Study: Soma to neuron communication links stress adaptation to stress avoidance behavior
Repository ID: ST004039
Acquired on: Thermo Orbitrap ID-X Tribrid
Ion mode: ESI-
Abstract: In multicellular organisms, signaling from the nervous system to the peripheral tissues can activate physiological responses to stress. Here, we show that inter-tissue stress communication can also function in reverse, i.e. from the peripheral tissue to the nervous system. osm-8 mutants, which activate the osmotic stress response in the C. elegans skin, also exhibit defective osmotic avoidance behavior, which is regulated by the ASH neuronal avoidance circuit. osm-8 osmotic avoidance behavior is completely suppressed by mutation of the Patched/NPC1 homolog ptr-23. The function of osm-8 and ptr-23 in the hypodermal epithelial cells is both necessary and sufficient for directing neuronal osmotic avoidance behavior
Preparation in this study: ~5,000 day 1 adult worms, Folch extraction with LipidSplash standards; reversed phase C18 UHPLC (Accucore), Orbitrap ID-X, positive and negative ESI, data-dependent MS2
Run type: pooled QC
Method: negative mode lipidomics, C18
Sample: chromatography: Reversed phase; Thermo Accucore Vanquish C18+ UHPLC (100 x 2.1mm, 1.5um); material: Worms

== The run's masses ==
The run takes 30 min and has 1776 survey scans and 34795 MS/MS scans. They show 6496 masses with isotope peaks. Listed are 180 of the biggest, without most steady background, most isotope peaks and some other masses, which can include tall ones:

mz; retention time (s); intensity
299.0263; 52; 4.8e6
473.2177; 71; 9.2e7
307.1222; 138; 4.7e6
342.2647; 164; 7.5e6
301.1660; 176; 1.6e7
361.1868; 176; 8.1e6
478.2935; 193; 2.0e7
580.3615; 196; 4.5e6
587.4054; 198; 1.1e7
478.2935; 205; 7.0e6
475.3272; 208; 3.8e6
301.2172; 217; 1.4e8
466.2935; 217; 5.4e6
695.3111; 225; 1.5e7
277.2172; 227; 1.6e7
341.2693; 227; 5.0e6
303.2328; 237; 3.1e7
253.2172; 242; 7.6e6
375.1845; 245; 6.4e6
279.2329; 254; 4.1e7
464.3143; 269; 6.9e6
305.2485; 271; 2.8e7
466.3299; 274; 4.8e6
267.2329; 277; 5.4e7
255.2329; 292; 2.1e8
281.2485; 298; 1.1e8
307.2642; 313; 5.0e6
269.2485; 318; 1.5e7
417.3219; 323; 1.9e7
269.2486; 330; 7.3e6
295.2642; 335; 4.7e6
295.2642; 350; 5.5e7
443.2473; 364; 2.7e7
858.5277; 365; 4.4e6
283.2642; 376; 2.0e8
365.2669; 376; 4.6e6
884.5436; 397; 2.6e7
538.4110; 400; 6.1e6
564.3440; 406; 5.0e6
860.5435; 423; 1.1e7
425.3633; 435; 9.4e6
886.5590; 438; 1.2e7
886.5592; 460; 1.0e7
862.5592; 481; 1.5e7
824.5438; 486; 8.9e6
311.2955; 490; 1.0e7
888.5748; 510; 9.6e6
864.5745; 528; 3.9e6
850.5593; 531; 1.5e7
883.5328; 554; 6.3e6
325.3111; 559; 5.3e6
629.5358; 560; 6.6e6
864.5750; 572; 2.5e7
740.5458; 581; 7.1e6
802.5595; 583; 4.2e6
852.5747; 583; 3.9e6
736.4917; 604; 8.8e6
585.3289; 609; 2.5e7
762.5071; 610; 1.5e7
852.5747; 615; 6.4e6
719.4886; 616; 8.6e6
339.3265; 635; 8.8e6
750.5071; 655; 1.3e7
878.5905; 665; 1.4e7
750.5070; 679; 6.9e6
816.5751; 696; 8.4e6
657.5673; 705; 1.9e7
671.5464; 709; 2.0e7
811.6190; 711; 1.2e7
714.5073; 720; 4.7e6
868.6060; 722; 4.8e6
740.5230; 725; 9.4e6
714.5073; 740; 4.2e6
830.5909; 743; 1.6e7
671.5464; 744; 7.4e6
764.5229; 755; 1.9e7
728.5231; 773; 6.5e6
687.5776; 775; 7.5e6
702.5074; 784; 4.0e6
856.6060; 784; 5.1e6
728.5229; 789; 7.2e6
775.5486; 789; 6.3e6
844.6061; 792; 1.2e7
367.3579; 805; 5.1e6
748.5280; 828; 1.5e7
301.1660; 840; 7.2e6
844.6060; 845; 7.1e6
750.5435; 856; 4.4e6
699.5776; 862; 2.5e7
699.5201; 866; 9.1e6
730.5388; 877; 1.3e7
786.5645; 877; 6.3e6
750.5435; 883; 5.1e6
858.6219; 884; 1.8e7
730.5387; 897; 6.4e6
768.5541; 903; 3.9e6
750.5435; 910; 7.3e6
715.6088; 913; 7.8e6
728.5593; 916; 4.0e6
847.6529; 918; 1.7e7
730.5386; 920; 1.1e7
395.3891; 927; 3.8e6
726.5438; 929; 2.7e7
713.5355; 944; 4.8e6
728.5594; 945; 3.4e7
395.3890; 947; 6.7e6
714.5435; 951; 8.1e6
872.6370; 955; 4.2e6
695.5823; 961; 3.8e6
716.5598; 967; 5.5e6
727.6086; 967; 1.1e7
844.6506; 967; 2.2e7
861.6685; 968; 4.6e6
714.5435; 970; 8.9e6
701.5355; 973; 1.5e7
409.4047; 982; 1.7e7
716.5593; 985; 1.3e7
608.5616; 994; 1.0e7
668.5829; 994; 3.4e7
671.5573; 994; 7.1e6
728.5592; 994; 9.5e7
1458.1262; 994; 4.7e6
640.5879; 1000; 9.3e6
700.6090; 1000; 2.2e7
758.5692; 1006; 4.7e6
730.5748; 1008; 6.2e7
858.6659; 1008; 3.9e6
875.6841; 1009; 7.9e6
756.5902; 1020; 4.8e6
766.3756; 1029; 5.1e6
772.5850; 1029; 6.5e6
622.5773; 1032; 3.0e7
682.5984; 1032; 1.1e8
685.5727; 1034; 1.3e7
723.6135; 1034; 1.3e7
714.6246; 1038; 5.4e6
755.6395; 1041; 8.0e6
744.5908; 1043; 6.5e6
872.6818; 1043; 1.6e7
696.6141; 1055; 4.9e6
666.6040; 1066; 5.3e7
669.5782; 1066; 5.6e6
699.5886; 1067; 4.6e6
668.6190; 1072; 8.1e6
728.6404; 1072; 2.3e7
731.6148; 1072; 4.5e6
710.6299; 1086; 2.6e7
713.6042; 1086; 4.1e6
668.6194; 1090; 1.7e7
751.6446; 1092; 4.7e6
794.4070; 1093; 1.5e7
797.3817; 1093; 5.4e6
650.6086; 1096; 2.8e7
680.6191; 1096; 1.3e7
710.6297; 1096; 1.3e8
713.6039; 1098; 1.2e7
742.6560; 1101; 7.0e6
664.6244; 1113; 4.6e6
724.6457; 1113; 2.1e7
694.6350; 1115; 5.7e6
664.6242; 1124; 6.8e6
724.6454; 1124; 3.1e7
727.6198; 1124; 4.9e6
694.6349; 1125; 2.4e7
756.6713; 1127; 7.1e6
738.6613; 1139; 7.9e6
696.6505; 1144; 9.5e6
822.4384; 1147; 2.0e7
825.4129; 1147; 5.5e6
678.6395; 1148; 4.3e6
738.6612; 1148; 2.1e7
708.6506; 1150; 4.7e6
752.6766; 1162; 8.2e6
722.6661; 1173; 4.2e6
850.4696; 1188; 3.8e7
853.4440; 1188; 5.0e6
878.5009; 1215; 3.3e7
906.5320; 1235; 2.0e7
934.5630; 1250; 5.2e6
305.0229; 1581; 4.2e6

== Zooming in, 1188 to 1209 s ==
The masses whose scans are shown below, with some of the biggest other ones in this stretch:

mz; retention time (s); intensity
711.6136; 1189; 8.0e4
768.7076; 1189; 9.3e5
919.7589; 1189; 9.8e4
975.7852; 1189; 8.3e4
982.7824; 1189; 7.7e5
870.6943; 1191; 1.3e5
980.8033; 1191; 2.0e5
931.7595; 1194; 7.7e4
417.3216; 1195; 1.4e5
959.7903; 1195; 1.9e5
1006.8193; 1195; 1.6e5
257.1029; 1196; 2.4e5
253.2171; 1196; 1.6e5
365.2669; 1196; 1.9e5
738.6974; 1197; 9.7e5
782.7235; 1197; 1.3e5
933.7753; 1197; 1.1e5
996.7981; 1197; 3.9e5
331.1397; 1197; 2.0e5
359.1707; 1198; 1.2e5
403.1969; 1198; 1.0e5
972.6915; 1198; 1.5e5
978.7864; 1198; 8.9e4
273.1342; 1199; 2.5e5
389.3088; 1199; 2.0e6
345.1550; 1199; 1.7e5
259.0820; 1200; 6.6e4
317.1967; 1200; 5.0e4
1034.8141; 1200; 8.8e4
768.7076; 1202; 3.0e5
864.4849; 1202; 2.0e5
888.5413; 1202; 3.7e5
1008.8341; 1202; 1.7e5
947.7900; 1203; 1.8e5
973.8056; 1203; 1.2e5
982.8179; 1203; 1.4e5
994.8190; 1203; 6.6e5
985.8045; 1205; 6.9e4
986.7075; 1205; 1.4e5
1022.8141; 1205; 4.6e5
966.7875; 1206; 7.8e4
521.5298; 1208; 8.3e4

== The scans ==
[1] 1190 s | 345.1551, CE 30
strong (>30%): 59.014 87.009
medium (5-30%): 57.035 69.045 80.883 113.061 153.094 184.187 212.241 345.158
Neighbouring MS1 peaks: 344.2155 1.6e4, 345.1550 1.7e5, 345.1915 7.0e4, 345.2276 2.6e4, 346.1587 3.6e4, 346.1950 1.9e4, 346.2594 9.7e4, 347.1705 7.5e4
The ion is C16H25O8-.
Peaks: m/z 57.035 C3H5O-; m/z 59.014 C2H3O2-; m/z 87.009 C3H3O3-; m/z 113.061 C6H9O2-; m/z 345.158 precursor

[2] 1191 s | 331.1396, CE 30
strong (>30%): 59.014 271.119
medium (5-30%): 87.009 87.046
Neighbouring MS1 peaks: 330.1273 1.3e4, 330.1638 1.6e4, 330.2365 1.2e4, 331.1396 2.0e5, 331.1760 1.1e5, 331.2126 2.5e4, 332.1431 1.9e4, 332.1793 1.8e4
The ion is C15H23O8-.
Peaks: m/z 59.014 C2H3O2-; m/z 87.009 C3H3O3-; m/z 87.046 C4H7O2-; m/z 271.119 C13H19O6-

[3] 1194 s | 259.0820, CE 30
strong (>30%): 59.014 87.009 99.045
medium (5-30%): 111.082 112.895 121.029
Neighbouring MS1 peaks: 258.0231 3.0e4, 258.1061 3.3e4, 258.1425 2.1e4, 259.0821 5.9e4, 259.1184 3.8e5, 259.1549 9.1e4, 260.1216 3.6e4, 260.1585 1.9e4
The ion is C11H15O7-.
Peaks: m/z 59.014 C2H3O2-; m/z 87.009 C3H3O3-; m/z 99.045 C5H7O2-; m/z 111.082 C7H11O-; m/z 121.029 C7H5O2-

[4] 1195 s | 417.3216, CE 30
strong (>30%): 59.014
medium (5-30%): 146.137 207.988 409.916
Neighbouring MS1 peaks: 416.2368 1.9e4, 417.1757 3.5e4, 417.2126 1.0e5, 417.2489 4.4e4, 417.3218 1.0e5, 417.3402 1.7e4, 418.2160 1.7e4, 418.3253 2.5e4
The ion is C23H45O6-.
Peaks: m/z 59.014 C2H3O2-

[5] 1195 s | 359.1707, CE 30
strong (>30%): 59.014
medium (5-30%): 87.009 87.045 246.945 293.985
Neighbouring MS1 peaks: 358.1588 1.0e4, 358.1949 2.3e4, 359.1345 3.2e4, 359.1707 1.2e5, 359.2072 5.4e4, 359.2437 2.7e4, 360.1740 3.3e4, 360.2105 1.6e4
The ion is C17H27O8-.
Peaks: m/z 59.014 C2H3O2-; m/z 87.009 C3H3O3-; m/z 87.045 C4H7O2-

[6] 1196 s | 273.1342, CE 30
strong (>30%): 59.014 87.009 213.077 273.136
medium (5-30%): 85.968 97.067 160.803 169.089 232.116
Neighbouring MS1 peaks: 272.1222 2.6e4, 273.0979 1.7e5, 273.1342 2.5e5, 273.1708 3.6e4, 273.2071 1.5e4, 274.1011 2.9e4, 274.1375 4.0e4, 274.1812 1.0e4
The ion is C13H21O6-.
Peaks: m/z 59.014 C2H3O2-; m/z 87.009 C3H3O3-; m/z 97.067 C6H9O-; m/z 213.077 C10H13O5-; m/z 273.136 precursor

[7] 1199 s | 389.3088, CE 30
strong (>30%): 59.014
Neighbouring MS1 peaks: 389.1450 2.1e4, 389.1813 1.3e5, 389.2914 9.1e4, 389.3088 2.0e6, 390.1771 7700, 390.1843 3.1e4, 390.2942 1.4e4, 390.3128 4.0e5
Ion C22H45O3S-; neutral C22H46O3S, RDBE 0; structure open.
Peaks: m/z 59.014 C2H3O2-

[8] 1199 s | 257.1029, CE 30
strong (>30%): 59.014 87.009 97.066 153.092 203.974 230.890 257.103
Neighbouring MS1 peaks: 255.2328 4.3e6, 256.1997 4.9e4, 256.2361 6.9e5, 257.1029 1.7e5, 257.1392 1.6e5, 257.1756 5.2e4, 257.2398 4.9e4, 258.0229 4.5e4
The ion is C12H17O6-.
Peaks: m/z 59.014 C2H3O2-; m/z 87.009 C3H3O3-; m/z 97.066 C6H9O-; m/z 153.092 C9H13O2-; m/z 257.103 precursor
Possible structures for C12H18O6 [M-H]- (probability): 0.16 3,5-diacetyloxy-4-methylcyclohexane-1-carboxylic acid, CC(=O)OC1CC(C(=O)O)CC(OC(C)=O)C1C; 0.84 something else

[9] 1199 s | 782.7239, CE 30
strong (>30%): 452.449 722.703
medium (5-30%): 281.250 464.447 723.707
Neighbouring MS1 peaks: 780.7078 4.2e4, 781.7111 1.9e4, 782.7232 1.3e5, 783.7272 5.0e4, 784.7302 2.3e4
[M+CH3COO]- of Cer 46:0;O3, C46H93NO4.
Peaks: m/z 452.449 C29H58NO2-; m/z 464.447 C30H58NO2-; m/z 722.703 C46H92NO4-

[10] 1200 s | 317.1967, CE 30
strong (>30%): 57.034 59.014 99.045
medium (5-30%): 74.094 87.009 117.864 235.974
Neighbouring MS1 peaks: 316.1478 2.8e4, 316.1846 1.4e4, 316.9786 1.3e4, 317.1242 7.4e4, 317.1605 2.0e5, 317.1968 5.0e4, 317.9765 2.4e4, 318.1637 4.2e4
The ion is C16H29O6-.
Peaks: m/z 57.034 C3H5O-; m/z 59.014 C2H3O2-; m/z 87.009 C3H3O3-; m/z 99.045 C5H7O2-

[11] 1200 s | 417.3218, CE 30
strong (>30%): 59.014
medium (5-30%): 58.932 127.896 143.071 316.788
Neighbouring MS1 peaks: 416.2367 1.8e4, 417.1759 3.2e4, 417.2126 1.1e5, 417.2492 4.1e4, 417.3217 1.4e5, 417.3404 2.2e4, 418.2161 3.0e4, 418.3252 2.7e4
The ion is C23H45O6-.
Peaks: m/z 59.014 C2H3O2-; m/z 143.071 C7H11O3-

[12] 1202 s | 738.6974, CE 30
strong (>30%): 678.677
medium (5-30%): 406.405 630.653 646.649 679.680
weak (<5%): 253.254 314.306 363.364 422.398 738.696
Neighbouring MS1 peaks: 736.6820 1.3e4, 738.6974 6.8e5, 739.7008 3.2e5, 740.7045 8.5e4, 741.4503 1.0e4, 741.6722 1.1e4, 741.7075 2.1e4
The ion is C46H92NO5-.
Peaks: m/z 253.254 C17H33O-; m/z 406.405 C27H52NO-; m/z 646.649 C43H84NO2-; m/z 678.677 C44H88NO3-; m/z 738.696 precursor

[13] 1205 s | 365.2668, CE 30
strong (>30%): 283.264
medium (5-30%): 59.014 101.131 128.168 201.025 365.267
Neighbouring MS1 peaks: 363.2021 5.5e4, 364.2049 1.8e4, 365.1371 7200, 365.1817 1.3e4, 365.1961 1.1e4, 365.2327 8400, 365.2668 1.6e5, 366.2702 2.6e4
Tentative composition C20H38NaO4-. Another ion of the same compound would help confirm this.
Peaks: m/z 59.014 C2H3O2-; m/z 283.264 C18H35O2-; m/z 365.267 precursor

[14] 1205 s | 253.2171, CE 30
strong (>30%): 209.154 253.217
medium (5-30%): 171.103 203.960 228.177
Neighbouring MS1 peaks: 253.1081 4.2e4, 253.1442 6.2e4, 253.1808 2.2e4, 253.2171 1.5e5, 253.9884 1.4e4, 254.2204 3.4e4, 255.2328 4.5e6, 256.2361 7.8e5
The ion is C16H29O2-. May be an in-source fragment.

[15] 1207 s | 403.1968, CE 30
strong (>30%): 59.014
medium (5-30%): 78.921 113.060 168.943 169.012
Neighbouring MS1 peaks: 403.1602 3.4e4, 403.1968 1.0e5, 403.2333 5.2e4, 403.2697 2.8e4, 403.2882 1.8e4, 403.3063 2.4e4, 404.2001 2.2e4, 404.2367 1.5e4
The ion is C19H31O9-. A better scan would help confirm this. The spectrum may be mixed.
Peaks: m/z 59.014 C2H3O2-

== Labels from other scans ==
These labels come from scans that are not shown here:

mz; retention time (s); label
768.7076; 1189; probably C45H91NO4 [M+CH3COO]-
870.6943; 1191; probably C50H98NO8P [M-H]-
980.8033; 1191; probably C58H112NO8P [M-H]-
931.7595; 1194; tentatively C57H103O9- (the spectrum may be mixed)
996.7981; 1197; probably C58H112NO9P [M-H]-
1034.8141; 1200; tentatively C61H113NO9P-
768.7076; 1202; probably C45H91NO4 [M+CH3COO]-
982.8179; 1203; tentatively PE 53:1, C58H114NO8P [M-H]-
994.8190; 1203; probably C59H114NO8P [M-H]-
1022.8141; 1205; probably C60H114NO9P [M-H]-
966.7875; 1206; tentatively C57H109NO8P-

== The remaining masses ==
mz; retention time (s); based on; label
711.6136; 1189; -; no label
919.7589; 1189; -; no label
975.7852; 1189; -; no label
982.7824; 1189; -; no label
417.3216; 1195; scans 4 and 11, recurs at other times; C23H45O6- (perhaps background, or a peak's tail)
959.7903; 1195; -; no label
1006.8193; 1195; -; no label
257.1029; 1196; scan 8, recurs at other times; C12H17O6- (perhaps background, or a peak's tail)
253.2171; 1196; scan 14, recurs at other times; probably C16H29O2- (perhaps background, or a peak's tail)
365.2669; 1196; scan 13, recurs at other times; tentatively C20H38NaO4- (perhaps background, or a peak's tail)
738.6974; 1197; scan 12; C46H92NO5-
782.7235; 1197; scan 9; Cer 46:0;O3, C46H93NO4 [M+CH3COO]-
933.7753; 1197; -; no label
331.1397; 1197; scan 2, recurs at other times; C15H23O8- (perhaps background, or a peak's tail)
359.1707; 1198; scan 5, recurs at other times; C17H27O8- (perhaps background, or a peak's tail)
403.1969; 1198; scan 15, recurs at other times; probably C19H31O9- (the spectrum may be mixed) (perhaps background, or a peak's tail)
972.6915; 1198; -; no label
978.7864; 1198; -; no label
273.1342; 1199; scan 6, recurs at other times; C13H21O6- (perhaps background, or a peak's tail)
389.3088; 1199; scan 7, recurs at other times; C22H45O3S- (perhaps background, or a peak's tail)
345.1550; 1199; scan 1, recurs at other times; C16H25O8- (perhaps background, or a peak's tail)
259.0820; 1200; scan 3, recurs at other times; C11H15O7- (perhaps background, or a peak's tail)
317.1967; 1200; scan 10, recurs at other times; C16H29O6- (perhaps background, or a peak's tail)
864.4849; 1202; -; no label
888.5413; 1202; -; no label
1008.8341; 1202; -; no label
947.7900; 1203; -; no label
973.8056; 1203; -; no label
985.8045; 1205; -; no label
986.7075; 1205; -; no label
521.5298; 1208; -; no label